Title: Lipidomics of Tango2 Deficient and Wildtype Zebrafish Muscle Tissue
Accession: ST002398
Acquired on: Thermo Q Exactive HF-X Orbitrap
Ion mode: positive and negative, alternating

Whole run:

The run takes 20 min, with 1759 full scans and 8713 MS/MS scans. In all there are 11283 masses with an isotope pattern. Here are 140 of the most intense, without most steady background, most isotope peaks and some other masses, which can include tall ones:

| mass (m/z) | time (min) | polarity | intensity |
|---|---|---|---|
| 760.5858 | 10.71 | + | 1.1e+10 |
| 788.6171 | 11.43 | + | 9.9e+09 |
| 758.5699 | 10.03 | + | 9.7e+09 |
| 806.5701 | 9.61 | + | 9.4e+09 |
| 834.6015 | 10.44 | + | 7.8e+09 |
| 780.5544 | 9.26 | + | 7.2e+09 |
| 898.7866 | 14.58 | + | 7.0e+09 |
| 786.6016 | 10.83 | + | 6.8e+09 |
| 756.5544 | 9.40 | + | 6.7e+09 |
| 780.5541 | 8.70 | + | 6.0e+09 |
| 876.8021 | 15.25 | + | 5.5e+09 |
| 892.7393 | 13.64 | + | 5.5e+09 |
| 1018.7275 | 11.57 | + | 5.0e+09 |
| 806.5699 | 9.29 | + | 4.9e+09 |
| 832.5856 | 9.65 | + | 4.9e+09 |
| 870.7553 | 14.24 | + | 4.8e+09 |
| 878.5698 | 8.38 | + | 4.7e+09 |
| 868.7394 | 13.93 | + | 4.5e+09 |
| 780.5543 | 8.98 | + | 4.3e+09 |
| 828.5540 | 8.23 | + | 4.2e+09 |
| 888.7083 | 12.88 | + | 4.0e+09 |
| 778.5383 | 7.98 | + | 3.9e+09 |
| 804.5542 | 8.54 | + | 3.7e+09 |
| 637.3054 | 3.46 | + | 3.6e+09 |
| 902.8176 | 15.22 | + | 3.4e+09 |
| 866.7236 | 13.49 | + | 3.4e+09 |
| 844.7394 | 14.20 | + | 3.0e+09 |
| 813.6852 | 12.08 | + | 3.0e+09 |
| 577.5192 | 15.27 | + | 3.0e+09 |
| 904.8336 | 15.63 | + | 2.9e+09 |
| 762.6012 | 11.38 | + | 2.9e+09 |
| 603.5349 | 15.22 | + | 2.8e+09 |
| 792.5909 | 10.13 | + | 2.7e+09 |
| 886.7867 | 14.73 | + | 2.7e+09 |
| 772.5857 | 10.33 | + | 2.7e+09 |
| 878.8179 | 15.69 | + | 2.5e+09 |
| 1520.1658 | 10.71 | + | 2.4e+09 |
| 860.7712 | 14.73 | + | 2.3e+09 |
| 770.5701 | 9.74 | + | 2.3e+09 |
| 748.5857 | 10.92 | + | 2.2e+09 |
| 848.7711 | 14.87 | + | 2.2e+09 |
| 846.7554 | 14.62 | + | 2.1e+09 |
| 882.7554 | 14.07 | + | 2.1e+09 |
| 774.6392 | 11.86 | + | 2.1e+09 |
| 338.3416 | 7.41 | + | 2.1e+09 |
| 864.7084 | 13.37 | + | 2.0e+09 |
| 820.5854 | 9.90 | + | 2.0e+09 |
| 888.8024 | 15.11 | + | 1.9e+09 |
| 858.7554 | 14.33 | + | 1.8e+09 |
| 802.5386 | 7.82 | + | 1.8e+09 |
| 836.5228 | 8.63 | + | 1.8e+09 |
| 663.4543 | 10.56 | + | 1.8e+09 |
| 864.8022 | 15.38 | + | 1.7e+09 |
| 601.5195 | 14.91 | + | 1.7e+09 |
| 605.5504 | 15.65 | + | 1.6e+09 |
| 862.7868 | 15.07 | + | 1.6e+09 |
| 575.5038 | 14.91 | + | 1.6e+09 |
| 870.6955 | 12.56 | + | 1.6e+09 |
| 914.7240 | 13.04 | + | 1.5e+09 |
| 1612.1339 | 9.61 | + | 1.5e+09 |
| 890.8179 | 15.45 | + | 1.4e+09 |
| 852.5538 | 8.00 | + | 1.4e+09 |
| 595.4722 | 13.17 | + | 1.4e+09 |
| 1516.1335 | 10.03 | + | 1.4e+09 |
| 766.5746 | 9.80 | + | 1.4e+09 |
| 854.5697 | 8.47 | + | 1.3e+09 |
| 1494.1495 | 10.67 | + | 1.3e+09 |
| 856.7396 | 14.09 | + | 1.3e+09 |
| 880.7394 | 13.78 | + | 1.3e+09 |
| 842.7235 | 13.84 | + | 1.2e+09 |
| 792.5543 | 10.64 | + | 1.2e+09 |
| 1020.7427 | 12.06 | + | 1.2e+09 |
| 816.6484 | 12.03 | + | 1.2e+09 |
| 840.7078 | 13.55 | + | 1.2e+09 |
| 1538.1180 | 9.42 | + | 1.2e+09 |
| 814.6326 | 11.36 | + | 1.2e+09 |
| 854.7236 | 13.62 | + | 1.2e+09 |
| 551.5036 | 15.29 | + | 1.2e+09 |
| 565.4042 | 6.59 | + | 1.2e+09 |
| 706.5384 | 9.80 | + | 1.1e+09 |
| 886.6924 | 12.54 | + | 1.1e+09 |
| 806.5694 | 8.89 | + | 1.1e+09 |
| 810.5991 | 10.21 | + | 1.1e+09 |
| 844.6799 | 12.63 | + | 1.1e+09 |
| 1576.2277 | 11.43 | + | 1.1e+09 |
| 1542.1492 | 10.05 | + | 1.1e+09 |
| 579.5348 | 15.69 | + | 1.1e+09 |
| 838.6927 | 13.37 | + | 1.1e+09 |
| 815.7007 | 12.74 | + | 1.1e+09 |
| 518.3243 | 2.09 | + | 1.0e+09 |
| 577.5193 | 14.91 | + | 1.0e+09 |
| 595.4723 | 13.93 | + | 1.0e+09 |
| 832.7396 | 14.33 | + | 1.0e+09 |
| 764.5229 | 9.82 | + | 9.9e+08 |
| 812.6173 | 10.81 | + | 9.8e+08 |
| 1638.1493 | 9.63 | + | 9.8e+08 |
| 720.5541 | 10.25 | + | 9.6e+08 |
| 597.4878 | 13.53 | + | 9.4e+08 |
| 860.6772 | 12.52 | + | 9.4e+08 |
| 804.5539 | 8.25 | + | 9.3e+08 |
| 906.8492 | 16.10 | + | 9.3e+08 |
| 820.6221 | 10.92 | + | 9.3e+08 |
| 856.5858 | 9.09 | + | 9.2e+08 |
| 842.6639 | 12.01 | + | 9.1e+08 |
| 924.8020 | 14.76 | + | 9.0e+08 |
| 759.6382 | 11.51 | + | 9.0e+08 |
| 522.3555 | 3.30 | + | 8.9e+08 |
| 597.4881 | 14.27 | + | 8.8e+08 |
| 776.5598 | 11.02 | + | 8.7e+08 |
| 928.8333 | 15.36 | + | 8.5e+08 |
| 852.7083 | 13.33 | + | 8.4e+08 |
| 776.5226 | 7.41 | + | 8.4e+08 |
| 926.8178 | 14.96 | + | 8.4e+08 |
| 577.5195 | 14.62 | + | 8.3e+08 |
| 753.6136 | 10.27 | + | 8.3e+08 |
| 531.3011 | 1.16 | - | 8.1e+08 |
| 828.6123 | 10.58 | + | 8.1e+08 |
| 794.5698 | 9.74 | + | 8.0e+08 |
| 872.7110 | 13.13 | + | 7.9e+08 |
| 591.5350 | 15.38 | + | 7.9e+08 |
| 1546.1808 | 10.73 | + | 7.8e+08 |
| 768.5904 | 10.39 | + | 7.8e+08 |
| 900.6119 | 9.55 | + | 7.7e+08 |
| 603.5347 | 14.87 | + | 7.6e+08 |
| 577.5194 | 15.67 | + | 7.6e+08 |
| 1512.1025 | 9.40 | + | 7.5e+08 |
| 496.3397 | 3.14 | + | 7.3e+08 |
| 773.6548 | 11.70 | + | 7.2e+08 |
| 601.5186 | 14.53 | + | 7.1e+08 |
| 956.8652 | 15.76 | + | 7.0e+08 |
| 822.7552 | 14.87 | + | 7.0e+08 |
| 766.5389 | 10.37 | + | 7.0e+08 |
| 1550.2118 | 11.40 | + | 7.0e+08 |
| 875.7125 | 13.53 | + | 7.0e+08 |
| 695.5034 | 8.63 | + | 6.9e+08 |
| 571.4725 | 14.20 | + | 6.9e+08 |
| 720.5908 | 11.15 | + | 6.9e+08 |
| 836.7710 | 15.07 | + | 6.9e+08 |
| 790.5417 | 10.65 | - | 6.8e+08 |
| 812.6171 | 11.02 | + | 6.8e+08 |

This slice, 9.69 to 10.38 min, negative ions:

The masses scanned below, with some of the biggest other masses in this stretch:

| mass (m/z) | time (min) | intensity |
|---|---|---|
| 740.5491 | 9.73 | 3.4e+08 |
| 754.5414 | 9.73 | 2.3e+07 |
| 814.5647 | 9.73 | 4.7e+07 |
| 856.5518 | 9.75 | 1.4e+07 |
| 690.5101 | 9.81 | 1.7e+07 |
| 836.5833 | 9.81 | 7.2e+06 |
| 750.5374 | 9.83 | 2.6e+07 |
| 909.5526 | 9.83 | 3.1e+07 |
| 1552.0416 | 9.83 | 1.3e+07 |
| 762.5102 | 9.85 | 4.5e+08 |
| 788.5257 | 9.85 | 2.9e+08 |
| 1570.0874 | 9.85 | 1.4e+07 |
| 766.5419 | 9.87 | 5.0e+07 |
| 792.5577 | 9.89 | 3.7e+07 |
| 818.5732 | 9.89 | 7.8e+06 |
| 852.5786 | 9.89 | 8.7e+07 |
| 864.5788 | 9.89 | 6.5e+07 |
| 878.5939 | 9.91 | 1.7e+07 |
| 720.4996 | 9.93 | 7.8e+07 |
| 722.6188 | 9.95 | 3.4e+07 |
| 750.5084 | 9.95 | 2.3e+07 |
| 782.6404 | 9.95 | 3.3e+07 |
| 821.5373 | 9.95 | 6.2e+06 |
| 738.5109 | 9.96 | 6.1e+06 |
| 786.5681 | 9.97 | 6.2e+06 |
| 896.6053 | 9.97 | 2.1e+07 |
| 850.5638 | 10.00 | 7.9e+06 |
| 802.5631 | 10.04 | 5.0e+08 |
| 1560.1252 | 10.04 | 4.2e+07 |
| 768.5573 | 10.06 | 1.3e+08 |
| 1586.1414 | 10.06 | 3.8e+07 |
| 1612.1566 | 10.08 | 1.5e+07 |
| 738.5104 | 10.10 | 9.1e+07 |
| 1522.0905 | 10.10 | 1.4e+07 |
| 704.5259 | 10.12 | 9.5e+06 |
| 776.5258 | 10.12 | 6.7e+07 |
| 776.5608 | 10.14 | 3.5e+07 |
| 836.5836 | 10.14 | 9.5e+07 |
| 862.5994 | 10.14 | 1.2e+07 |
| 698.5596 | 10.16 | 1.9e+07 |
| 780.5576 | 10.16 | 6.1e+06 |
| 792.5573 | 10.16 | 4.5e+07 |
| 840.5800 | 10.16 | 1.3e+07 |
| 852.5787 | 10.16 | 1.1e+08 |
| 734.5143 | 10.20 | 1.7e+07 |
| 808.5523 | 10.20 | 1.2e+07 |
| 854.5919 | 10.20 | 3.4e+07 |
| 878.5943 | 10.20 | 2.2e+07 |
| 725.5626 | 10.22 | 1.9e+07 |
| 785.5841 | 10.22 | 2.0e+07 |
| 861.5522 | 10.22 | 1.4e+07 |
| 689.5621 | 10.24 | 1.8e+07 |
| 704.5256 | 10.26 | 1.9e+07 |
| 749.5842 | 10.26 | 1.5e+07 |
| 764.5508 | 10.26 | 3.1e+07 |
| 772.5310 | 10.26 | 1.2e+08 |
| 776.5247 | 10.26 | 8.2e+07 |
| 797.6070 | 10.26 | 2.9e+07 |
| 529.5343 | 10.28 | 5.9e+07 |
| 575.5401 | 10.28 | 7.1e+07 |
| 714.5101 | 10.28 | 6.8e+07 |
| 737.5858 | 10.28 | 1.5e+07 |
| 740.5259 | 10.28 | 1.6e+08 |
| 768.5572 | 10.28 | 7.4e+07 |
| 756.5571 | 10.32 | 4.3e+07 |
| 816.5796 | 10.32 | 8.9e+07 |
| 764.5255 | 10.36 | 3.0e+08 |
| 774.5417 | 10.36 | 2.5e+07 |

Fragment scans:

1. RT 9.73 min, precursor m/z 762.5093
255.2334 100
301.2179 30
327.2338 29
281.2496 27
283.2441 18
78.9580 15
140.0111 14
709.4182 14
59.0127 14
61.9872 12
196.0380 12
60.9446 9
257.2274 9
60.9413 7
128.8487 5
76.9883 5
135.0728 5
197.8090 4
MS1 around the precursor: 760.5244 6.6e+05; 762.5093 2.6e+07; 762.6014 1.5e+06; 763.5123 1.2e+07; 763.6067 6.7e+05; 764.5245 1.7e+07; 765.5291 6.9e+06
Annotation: Level 3: PE 38:6 | C43H74NO8P | [M-H]-. Sum composition; the individual chains are not resolved.
Assigned peaks:
- m/z 327.2338 C22H31O2-
- m/z 301.2179 C20H29O2-
- m/z 283.2441 C21H31-
- m/z 281.2496 C18H33O2-
- m/z 255.2334 C16H31O2-
- m/z 196.0380 C5H11NO5P-

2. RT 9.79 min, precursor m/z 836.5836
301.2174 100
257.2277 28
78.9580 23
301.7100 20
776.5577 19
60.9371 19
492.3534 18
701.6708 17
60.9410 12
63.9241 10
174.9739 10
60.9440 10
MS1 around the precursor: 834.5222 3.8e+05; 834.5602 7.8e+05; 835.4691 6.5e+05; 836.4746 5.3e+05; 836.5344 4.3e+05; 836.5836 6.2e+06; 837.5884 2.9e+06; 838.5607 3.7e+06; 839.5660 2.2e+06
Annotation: Ion formula C47H83NO9P-; adduct and structure open. A better scan would help confirm this.

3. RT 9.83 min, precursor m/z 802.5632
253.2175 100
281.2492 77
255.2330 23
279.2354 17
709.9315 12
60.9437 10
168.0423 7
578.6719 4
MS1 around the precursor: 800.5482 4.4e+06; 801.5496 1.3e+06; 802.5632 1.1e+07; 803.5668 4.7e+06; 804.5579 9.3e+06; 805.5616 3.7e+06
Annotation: C43H81NO10P-; most likely C42H80NO8P as [M+HCOO]-. No structure assigned. Class: Glycerophospholipids.
Assigned peaks:
- m/z 281.2492 C18H33O2-
- m/z 255.2330 C16H31O2-
- m/z 253.2175 C16H29O2-

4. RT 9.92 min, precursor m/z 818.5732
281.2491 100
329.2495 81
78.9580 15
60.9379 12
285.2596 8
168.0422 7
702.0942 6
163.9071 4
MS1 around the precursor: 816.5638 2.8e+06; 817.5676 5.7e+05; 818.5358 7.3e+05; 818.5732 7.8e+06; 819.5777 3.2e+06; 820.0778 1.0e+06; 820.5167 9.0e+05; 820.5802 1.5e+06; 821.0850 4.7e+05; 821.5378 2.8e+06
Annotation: C47H81NO8P-; most likely C47H82NO8P as [M-H]-. No structure assigned. Class: Glycerophospholipids.
Assigned peaks:
- m/z 329.2495 C22H33O2-
- m/z 285.2596 C21H33-
- m/z 281.2491 C18H33O2-

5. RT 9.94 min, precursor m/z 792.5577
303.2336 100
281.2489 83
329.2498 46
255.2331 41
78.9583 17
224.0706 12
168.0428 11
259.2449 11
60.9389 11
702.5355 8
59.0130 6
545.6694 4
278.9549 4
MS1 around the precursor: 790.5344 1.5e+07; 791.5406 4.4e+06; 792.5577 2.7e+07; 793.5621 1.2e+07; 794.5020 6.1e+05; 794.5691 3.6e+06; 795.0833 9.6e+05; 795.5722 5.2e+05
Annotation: [M-H]- of C45H80NO8P; a weak lead is PE-NMe2(20:4(8Z,11Z,14Z,17Z)/18:1(11Z)), CCC=CCC=CCC=CCC=CCCCCCCC(=O)OCC(COP(=O)(O)OCCN(C)C)OC(=O)CCCCCCCCCC=CCCCCCC or something close to it. Class: Glycerophospholipids.
Assigned peaks:
- m/z 329.2498 C22H33O2-
- m/z 303.2336 C20H31O2-
- m/z 281.2489 C18H33O2-
- m/z 259.2449 C19H31-
- m/z 255.2331 C16H31O2-
- m/z 224.0706 C7H15NO5P-
- m/z 168.0428 C8H8O4-•

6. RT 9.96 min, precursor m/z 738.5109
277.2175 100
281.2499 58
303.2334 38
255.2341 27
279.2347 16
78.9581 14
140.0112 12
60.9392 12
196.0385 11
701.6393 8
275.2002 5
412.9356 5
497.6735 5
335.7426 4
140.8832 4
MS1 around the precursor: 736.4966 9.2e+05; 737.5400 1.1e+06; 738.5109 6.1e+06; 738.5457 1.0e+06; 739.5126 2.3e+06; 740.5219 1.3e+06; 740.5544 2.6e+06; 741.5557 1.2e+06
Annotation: PE 36:4, C41H74NO8P, [M-H]-; phosphatidylethanolamine by its class-specific fragments. Sum composition; the individual chains are not resolved.
Assigned peaks:
- m/z 303.2334 C20H31O2-
- m/z 281.2499 C18H33O2-
- m/z 279.2347 C18H31O2-
- m/z 277.2175 C18H29O2-
- m/z 255.2341 C16H31O2-
- m/z 196.0385 C5H11NO5P-
- m/z 140.0112 C6H4O4-•

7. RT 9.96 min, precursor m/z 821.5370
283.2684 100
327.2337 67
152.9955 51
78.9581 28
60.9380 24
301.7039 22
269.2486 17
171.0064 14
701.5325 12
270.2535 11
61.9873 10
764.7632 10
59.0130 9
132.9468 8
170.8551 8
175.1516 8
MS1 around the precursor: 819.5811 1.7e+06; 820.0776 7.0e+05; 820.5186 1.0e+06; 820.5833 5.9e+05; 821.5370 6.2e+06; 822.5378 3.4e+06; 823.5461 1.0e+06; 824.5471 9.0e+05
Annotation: Tentative composition C46H78O10P-. A better scan would help confirm this.

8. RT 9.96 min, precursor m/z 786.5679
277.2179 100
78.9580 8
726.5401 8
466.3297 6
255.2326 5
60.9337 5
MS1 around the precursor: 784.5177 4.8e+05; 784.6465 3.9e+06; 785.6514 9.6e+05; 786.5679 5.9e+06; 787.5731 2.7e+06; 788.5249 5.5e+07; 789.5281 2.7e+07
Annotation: Tentative composition C43H81NO9P-. Another ion of the same compound would help confirm this.
Assigned peaks:
- m/z 277.2179 C18H29O2-

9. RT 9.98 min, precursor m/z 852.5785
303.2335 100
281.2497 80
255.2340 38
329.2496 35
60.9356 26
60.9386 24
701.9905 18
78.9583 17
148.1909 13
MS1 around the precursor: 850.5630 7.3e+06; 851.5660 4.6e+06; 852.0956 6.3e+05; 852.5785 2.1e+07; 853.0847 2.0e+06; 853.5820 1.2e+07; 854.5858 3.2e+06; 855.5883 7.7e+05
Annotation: Probably PC 38:5, C46H82NO8P, as [M+HCOO]-.
Assigned peaks:
- m/z 329.2496 C22H33O2-
- m/z 303.2335 C20H31O2-
- m/z 281.2497 C18H33O2-
- m/z 255.2340 C16H31O2-

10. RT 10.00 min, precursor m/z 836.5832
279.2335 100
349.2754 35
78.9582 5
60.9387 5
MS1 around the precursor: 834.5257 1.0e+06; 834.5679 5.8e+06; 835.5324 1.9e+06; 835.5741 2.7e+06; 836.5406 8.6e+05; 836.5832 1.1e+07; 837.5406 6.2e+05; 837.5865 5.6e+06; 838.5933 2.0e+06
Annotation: Tentatively the lipid PC O-38:6 (C46H82NO7P, [M+HCOO]-). A better scan would help confirm this.
Assigned peaks:
- m/z 349.2754 C22H37O3-
- m/z 279.2335 C18H31O2-

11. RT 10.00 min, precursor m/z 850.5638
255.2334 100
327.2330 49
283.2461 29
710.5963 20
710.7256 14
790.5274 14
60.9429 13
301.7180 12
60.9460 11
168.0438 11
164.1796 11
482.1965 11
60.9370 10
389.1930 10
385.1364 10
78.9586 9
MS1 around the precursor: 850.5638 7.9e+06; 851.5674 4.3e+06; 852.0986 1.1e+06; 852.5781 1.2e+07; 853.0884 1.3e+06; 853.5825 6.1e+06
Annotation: Tentatively the lipid PC 38:6 (C46H80NO8P, [M+HCOO]-).
Assigned peaks:
- m/z 482.1965 C23H33NO8P-
- m/z 389.1930 C29H25O-
- m/z 255.2334 C16H31O2-
- m/z 168.0438 C4H11NO4P-
- m/z 78.9586 O3P-

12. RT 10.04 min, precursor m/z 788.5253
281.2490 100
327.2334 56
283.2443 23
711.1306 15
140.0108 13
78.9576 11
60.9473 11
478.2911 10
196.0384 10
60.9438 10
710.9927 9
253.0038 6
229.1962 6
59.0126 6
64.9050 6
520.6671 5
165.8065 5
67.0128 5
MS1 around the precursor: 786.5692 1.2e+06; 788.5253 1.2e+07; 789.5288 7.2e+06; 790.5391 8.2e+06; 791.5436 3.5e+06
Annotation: [M-H]- of PE 18:1_22:6, C45H76NO8P (rule-based lipid annotation).
Assigned peaks:
- m/z 327.2334 C22H31O2-
- m/z 283.2443 C21H31-
- m/z 281.2490 C18H33O2-
- m/z 229.1962 C17H25-
- m/z 196.0384 C5H11NO5P-

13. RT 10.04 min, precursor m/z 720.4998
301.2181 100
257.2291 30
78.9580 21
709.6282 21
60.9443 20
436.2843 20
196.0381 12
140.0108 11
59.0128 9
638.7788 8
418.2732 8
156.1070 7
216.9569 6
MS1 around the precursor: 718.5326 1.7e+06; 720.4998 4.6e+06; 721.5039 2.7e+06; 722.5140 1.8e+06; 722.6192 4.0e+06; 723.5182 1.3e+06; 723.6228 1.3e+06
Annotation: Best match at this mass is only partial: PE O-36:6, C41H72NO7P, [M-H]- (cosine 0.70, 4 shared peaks).

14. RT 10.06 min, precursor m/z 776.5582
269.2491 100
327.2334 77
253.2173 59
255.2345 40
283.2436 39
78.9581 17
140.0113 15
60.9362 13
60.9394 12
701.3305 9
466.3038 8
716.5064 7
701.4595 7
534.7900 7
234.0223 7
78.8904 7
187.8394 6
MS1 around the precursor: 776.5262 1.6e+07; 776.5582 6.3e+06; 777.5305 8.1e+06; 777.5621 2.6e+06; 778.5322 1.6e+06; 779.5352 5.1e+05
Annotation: Tentative composition C45H79NO7P-. The spectrum may be mixed.
Assigned peaks:
- m/z 716.5064 C42H71NO6P- (loss of C3H8O)
- m/z 327.2334 C22H31O2-
- m/z 283.2436 C21H31-
- m/z 269.2491 C17H33O2-
- m/z 255.2345 C16H31O2-
- m/z 253.2173 C16H29O2-
- m/z 140.0113 C6H4O4-•

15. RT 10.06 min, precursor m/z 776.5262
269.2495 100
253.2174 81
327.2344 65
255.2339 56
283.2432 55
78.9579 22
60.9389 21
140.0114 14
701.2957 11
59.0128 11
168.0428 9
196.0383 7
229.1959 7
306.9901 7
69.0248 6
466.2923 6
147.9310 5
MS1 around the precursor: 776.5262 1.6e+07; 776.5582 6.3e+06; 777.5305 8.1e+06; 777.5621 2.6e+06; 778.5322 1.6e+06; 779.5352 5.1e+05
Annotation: phosphatidylethanolamine; PE 17:0_22:6; C44H76NO8P; [M-H]-.
Assigned peaks:
- m/z 327.2344 C22H31O2-
- m/z 283.2432 C21H31-
- m/z 269.2495 C17H33O2-
- m/z 255.2339 C16H31O2-
- m/z 253.2174 C16H29O2-
- m/z 196.0383 C5H11NO5P-
- m/z 168.0428 C4H11NO4P-
- m/z 140.0114 C6H4O4-•

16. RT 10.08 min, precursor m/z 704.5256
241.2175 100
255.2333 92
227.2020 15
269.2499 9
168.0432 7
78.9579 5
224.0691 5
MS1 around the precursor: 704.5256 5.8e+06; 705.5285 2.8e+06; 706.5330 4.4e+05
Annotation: C38H75NO8P-; most likely C38H76NO8P as [M-H]-. No structure assigned. Class: Glycerophospholipids.
Assigned peaks:
- m/z 269.2499 C17H33O2-
- m/z 255.2333 C16H31O2-
- m/z 241.2175 C15H29O2-
- m/z 227.2020 C14H27O2-
- m/z 168.0432 C4H11NO4P-
Chance of each structure for C38H76NO8P [M-H]-:
- PE-NMe2(16:0/15:0), CCCCCCCCCCCCCCCC(=O)OCC(COP(=O)(O)OCCN(C)C)OC(=O)CCCCCCCCCCCCCC (0.13)
- not listed (0.87)

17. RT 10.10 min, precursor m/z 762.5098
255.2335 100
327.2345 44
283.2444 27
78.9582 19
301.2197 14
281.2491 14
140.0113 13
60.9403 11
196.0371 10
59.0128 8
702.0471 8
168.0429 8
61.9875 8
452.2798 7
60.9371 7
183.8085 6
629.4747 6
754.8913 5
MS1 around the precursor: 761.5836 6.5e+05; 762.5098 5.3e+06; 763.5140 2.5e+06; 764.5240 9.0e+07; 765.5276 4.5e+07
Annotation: Fragments are those of a phosphatidylethanolamine. Mass fits PE 16:0_22:6, C43H74NO8P, as [M-H]-.
Assigned peaks:
- m/z 629.4747 C39H66O4P-
- m/z 452.2798 C21H43NO7P-
- m/z 327.2345 C22H31O2-
- m/z 301.2197 C20H29O2-
- m/z 283.2444 C21H31-
- m/z 281.2491 C18H33O2-
- m/z 255.2335 C16H31O2-
- m/z 168.0429 C4H11NO4P-
- m/z 140.0113 C6H4O4-•

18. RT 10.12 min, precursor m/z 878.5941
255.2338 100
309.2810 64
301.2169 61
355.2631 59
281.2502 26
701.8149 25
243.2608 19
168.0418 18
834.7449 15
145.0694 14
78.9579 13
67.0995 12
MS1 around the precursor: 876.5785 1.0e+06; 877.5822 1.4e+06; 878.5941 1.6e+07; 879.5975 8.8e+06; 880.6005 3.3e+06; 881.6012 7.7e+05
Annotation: C49H85NO10P-; most likely C48H84NO8P as [M+HCOO]-. No structure assigned. Class: Glycerophospholipids. A better scan would help confirm this.
Assigned peaks:
- m/z 355.2631 C17H40O5P-
- m/z 309.2810 C20H37O2-
- m/z 281.2502 C18H33O2-
- m/z 255.2338 C16H31O2-

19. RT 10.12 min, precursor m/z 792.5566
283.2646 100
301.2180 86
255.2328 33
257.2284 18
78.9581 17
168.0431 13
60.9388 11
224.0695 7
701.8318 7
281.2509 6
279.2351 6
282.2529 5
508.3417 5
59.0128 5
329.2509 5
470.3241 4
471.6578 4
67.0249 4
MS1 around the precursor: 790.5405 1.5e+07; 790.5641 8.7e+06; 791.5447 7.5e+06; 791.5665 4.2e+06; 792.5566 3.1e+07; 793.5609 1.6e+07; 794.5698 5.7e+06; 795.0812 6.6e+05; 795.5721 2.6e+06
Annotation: C45H79NO8P-; most likely C45H80NO8P as [M-H]-. No structure assigned. Class: Glycerophospholipids.
Assigned peaks:
- m/z 508.3417 C25H51NO7P-
- m/z 329.2509 C22H33O2-
- m/z 301.2180 C20H29O2-
- m/z 283.2646 C18H35O2-
- m/z 281.2509 C18H33O2-
- m/z 279.2351 C18H31O2-
- m/z 257.2284 C19H29-
- m/z 224.0695 C7H15NO5P-
- m/z 168.0431 C4H11NO4P-

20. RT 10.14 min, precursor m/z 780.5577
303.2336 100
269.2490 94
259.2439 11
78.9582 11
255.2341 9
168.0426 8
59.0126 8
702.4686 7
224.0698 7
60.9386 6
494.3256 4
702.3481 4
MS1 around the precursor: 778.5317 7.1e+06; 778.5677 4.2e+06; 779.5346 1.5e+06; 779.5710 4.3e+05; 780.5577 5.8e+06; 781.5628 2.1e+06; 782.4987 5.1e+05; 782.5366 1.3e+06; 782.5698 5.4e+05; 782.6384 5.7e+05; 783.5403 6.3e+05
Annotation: C44H79NO8P-; most likely C44H80NO8P as [M-H]-. No structure assigned. Class: Glycerophospholipids.
Assigned peaks:
- m/z 494.3256 C24H49NO7P-
- m/z 303.2336 C20H31O2-
- m/z 269.2490 C17H33O2-
- m/z 259.2439 C19H31-
- m/z 255.2341 C16H31O2-
- m/z 224.0698 C7H15NO5P-
Chance of each structure for C44H80NO8P [M-H]-:
- CCCCCC=CCC=CCC=CCC=CCCCC(=O)OC(COC(=O)CCCCCCCCCCCCCCCC)COP(=O)(O)OCCN(C)C (in silico) (0.12)
- CCCCCC=CCC=CCC=CCC=CCCCC(=O)OCC(COP(=O)(O)OCCN(C)C)OC(=O)CCCCCCCCCCCCCCCC (in silico) (0.04)
- not listed (0.84)

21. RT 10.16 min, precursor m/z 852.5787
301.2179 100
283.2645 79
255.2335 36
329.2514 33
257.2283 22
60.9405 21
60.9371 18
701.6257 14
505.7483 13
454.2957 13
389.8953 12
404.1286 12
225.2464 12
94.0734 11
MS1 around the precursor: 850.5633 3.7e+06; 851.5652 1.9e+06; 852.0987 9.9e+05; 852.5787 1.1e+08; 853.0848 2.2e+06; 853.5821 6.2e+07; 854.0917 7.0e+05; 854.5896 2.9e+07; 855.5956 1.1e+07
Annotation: Tentative composition C47H83NO10P-. Another ion of the same compound would help confirm this.
Assigned peaks:
- m/z 454.2957 C21H45NO7P-
- m/z 404.1286 C20H23NO6P-
- m/z 301.2179 C20H29O2-
- m/z 283.2645 C18H35O2-
- m/z 257.2283 C19H29-
- m/z 255.2335 C16H31O2-

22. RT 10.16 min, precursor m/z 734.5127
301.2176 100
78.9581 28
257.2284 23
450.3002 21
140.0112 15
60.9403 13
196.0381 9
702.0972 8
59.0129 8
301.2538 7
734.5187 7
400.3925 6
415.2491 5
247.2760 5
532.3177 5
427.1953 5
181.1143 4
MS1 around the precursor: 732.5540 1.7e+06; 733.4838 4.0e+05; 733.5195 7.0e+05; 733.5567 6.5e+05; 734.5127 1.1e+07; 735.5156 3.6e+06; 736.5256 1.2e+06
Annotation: Tentative composition C42H73NO7P-.
Assigned peaks:
- m/z 734.5187 precursor
- m/z 450.3002 C22H45NO6P-
- m/z 301.2538 C21H33O-
- m/z 301.2176 C20H29O2-
- m/z 257.2284 C19H29-
- m/z 196.0381 C5H11NO5P-
- m/z 140.0112 C6H4O4-•

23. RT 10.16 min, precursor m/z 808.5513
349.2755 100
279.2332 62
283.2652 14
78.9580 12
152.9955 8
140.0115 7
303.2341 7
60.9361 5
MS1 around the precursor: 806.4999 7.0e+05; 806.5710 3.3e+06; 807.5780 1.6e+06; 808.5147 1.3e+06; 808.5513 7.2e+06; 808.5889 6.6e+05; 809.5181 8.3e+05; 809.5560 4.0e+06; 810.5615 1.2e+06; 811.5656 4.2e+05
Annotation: Probably PE 40:5;O, C45H80NO9P, as [M-H]-.
Assigned peaks:
- m/z 349.2755 C22H37O3-
- m/z 303.2341 C20H31O2-
- m/z 283.2652 C18H35O2-
- m/z 279.2332 C18H31O2-
- m/z 152.9955 C3H6O5P-
- m/z 140.0115 C2H7NO4P-

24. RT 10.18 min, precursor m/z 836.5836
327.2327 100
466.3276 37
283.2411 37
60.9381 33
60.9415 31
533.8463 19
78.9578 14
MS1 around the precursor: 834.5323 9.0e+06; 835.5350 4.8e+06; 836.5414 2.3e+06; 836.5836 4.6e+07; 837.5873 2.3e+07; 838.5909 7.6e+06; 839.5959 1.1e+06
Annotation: Ion formula C47H83NO9P-; adduct and structure open. A better scan would help confirm this.

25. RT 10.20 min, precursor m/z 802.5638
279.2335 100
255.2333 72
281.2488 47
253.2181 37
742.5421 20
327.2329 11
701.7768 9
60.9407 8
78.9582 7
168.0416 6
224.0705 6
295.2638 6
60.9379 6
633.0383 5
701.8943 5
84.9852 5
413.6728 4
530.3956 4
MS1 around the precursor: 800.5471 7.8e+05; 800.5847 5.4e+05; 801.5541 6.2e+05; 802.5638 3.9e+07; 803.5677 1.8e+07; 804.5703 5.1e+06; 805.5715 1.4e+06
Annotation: [M+HCOO]- of PC 34:2, C42H80NO8P (rule-based lipid annotation). Only the total of carbons and double bonds is known.
Assigned peaks:
- m/z 742.5421 C41H77NO8P- (loss of C2H4O2)
- m/z 281.2488 C18H33O2-
- m/z 279.2335 C18H31O2-
- m/z 255.2333 C16H31O2-
- m/z 253.2181 C16H29O2-
- m/z 224.0705 C7H15NO5P-

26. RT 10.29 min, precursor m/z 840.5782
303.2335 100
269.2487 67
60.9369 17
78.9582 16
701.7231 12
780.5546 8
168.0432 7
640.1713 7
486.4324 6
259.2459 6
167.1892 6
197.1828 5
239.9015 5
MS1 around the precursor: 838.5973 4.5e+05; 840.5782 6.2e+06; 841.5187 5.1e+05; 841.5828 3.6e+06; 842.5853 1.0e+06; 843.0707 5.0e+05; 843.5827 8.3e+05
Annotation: [M+HCOO]- of PC 17:0_20:4, C45H82NO8P (rule-based lipid annotation). Double-bond positions are not determined.
Assigned peaks:
- m/z 486.4324 C32H56NO2-
- m/z 303.2335 C20H31O2-
- m/z 269.2487 C17H33O2-
- m/z 168.0432 C4H11NO4P-

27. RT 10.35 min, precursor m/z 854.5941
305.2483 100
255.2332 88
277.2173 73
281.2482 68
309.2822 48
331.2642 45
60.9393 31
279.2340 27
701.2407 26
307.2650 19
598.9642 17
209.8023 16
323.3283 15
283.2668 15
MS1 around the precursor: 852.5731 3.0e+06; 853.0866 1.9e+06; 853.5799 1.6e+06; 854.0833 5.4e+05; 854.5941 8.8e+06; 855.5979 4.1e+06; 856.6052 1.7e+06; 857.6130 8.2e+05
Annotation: Tentative composition C47H85NO10P-. Another ion of the same compound would help confirm this.
Assigned peaks:
- m/z 331.2642 C22H35O2-
- m/z 309.2822 C20H37O2-
- m/z 307.2650 C20H35O2-
- m/z 279.2340 C18H31O2-
- m/z 277.2173 C18H29O2-
- m/z 255.2332 C16H31O2-

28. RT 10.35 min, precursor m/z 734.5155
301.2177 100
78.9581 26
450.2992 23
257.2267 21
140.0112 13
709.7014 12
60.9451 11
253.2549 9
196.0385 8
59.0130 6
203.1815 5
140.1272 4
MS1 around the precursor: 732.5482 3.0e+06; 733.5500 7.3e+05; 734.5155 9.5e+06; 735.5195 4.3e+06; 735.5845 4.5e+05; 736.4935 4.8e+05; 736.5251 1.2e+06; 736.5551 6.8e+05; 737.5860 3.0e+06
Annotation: Tentative composition C42H73NO7P-. Another ion of the same compound would help confirm this.
Assigned peaks:
- m/z 450.2992 C22H45NO6P-
- m/z 301.2177 C20H29O2-
- m/z 253.2549 C17H33O-
- m/z 203.1815 C15H23-
- m/z 196.0385 C5H11NO5P-
- m/z 140.0112 C6H4O4-•

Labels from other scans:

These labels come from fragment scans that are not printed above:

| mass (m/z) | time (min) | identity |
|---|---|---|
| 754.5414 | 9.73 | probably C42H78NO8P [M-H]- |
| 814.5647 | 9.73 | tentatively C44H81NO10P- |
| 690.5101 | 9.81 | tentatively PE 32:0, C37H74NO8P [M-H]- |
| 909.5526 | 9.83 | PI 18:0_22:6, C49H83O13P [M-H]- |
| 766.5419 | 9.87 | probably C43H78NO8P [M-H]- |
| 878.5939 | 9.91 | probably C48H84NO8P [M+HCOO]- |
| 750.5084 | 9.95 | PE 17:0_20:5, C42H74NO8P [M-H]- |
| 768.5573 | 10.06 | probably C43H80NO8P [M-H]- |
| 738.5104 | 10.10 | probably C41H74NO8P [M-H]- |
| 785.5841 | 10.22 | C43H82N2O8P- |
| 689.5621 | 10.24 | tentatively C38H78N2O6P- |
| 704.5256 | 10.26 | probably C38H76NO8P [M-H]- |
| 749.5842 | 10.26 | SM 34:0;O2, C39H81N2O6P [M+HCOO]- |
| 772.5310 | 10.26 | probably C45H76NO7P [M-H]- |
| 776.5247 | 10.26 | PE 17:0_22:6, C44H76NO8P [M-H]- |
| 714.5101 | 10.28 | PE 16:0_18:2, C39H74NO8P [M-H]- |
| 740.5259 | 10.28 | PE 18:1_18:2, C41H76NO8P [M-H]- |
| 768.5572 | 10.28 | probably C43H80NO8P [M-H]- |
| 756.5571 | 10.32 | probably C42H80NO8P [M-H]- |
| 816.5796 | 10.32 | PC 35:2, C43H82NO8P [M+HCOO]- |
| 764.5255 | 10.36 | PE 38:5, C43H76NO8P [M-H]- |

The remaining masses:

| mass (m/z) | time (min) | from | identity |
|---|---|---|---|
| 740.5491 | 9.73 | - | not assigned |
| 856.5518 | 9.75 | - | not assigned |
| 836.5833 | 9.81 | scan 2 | probably C47H83NO9P- |
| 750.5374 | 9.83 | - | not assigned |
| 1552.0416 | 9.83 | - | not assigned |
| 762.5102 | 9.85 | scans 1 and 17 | PE 38:6, C43H74NO8P [M-H]- |
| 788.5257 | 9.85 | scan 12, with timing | PE 18:1_22:6, C45H76NO8P [M-H]-, though it may just be [M+Na-2H]- of the molecule that gives 766.5419 (C43H78NO8P) |
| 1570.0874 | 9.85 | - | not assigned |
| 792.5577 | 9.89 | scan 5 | tentatively PE-NMe2(20:4(8Z,11Z,14Z,17Z)/18:1(11Z)) or an isomer, C45H80NO8P [M-H]- |
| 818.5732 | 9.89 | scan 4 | probably C47H82NO8P [M-H]- |
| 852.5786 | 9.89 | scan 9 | likely PC 38:5, C46H82NO8P [M+HCOO]- |
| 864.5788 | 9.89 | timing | probably [M+HCOO]- of the molecule that gives 818.5732 (C47H82NO8P) |
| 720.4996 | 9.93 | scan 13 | not assigned |
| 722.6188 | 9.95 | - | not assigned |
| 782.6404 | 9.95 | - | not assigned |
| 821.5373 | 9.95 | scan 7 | tentatively C46H78O10P- |
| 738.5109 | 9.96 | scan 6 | PE 36:4, C41H74NO8P [M-H]- |
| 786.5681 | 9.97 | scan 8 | tentatively C43H81NO9P- |
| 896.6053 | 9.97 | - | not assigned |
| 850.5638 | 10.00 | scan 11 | tentatively PC 38:6, C46H80NO8P [M+HCOO]- |
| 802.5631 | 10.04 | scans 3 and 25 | PC 34:2, C42H80NO8P [M+HCOO]- |
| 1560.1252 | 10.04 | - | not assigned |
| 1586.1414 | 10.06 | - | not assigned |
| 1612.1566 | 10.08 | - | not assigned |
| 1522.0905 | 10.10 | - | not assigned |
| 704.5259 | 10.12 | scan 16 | probably C38H76NO8P [M-H]- |
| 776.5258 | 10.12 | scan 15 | PE 17:0_22:6, C44H76NO8P [M-H]- |
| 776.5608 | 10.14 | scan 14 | tentatively C45H79NO7P- (the spectrum may be mixed) |
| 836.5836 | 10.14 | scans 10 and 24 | tentatively PC O-38:6, C46H82NO7P [M+HCOO]- |
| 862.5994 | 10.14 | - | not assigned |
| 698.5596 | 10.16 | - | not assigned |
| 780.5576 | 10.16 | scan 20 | probably C44H80NO8P [M-H]- |
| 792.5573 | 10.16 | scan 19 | probably C45H80NO8P [M-H]- |
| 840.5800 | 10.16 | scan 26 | PC 17:0_20:4, C45H82NO8P [M+HCOO]- |
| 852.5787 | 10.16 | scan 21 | tentatively C47H83NO10P- |
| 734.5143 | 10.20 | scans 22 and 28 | tentatively C42H73NO7P- |
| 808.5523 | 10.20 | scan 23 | likely PE 40:5;O, C45H80NO9P [M-H]- |
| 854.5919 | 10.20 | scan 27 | tentatively C47H85NO10P- |
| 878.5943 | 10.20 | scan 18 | probably C48H84NO8P [M+HCOO]- |
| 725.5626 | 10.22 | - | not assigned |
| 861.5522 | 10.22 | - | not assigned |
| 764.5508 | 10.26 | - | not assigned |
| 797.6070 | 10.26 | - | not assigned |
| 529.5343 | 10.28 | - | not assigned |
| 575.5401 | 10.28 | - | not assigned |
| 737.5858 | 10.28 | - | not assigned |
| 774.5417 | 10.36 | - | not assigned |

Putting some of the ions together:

- At 9.89 min, 2 masses probably come from one molecule, C47H82NO8P: 818.5732 [M-H]- and 864.5788 [M+HCOO]-.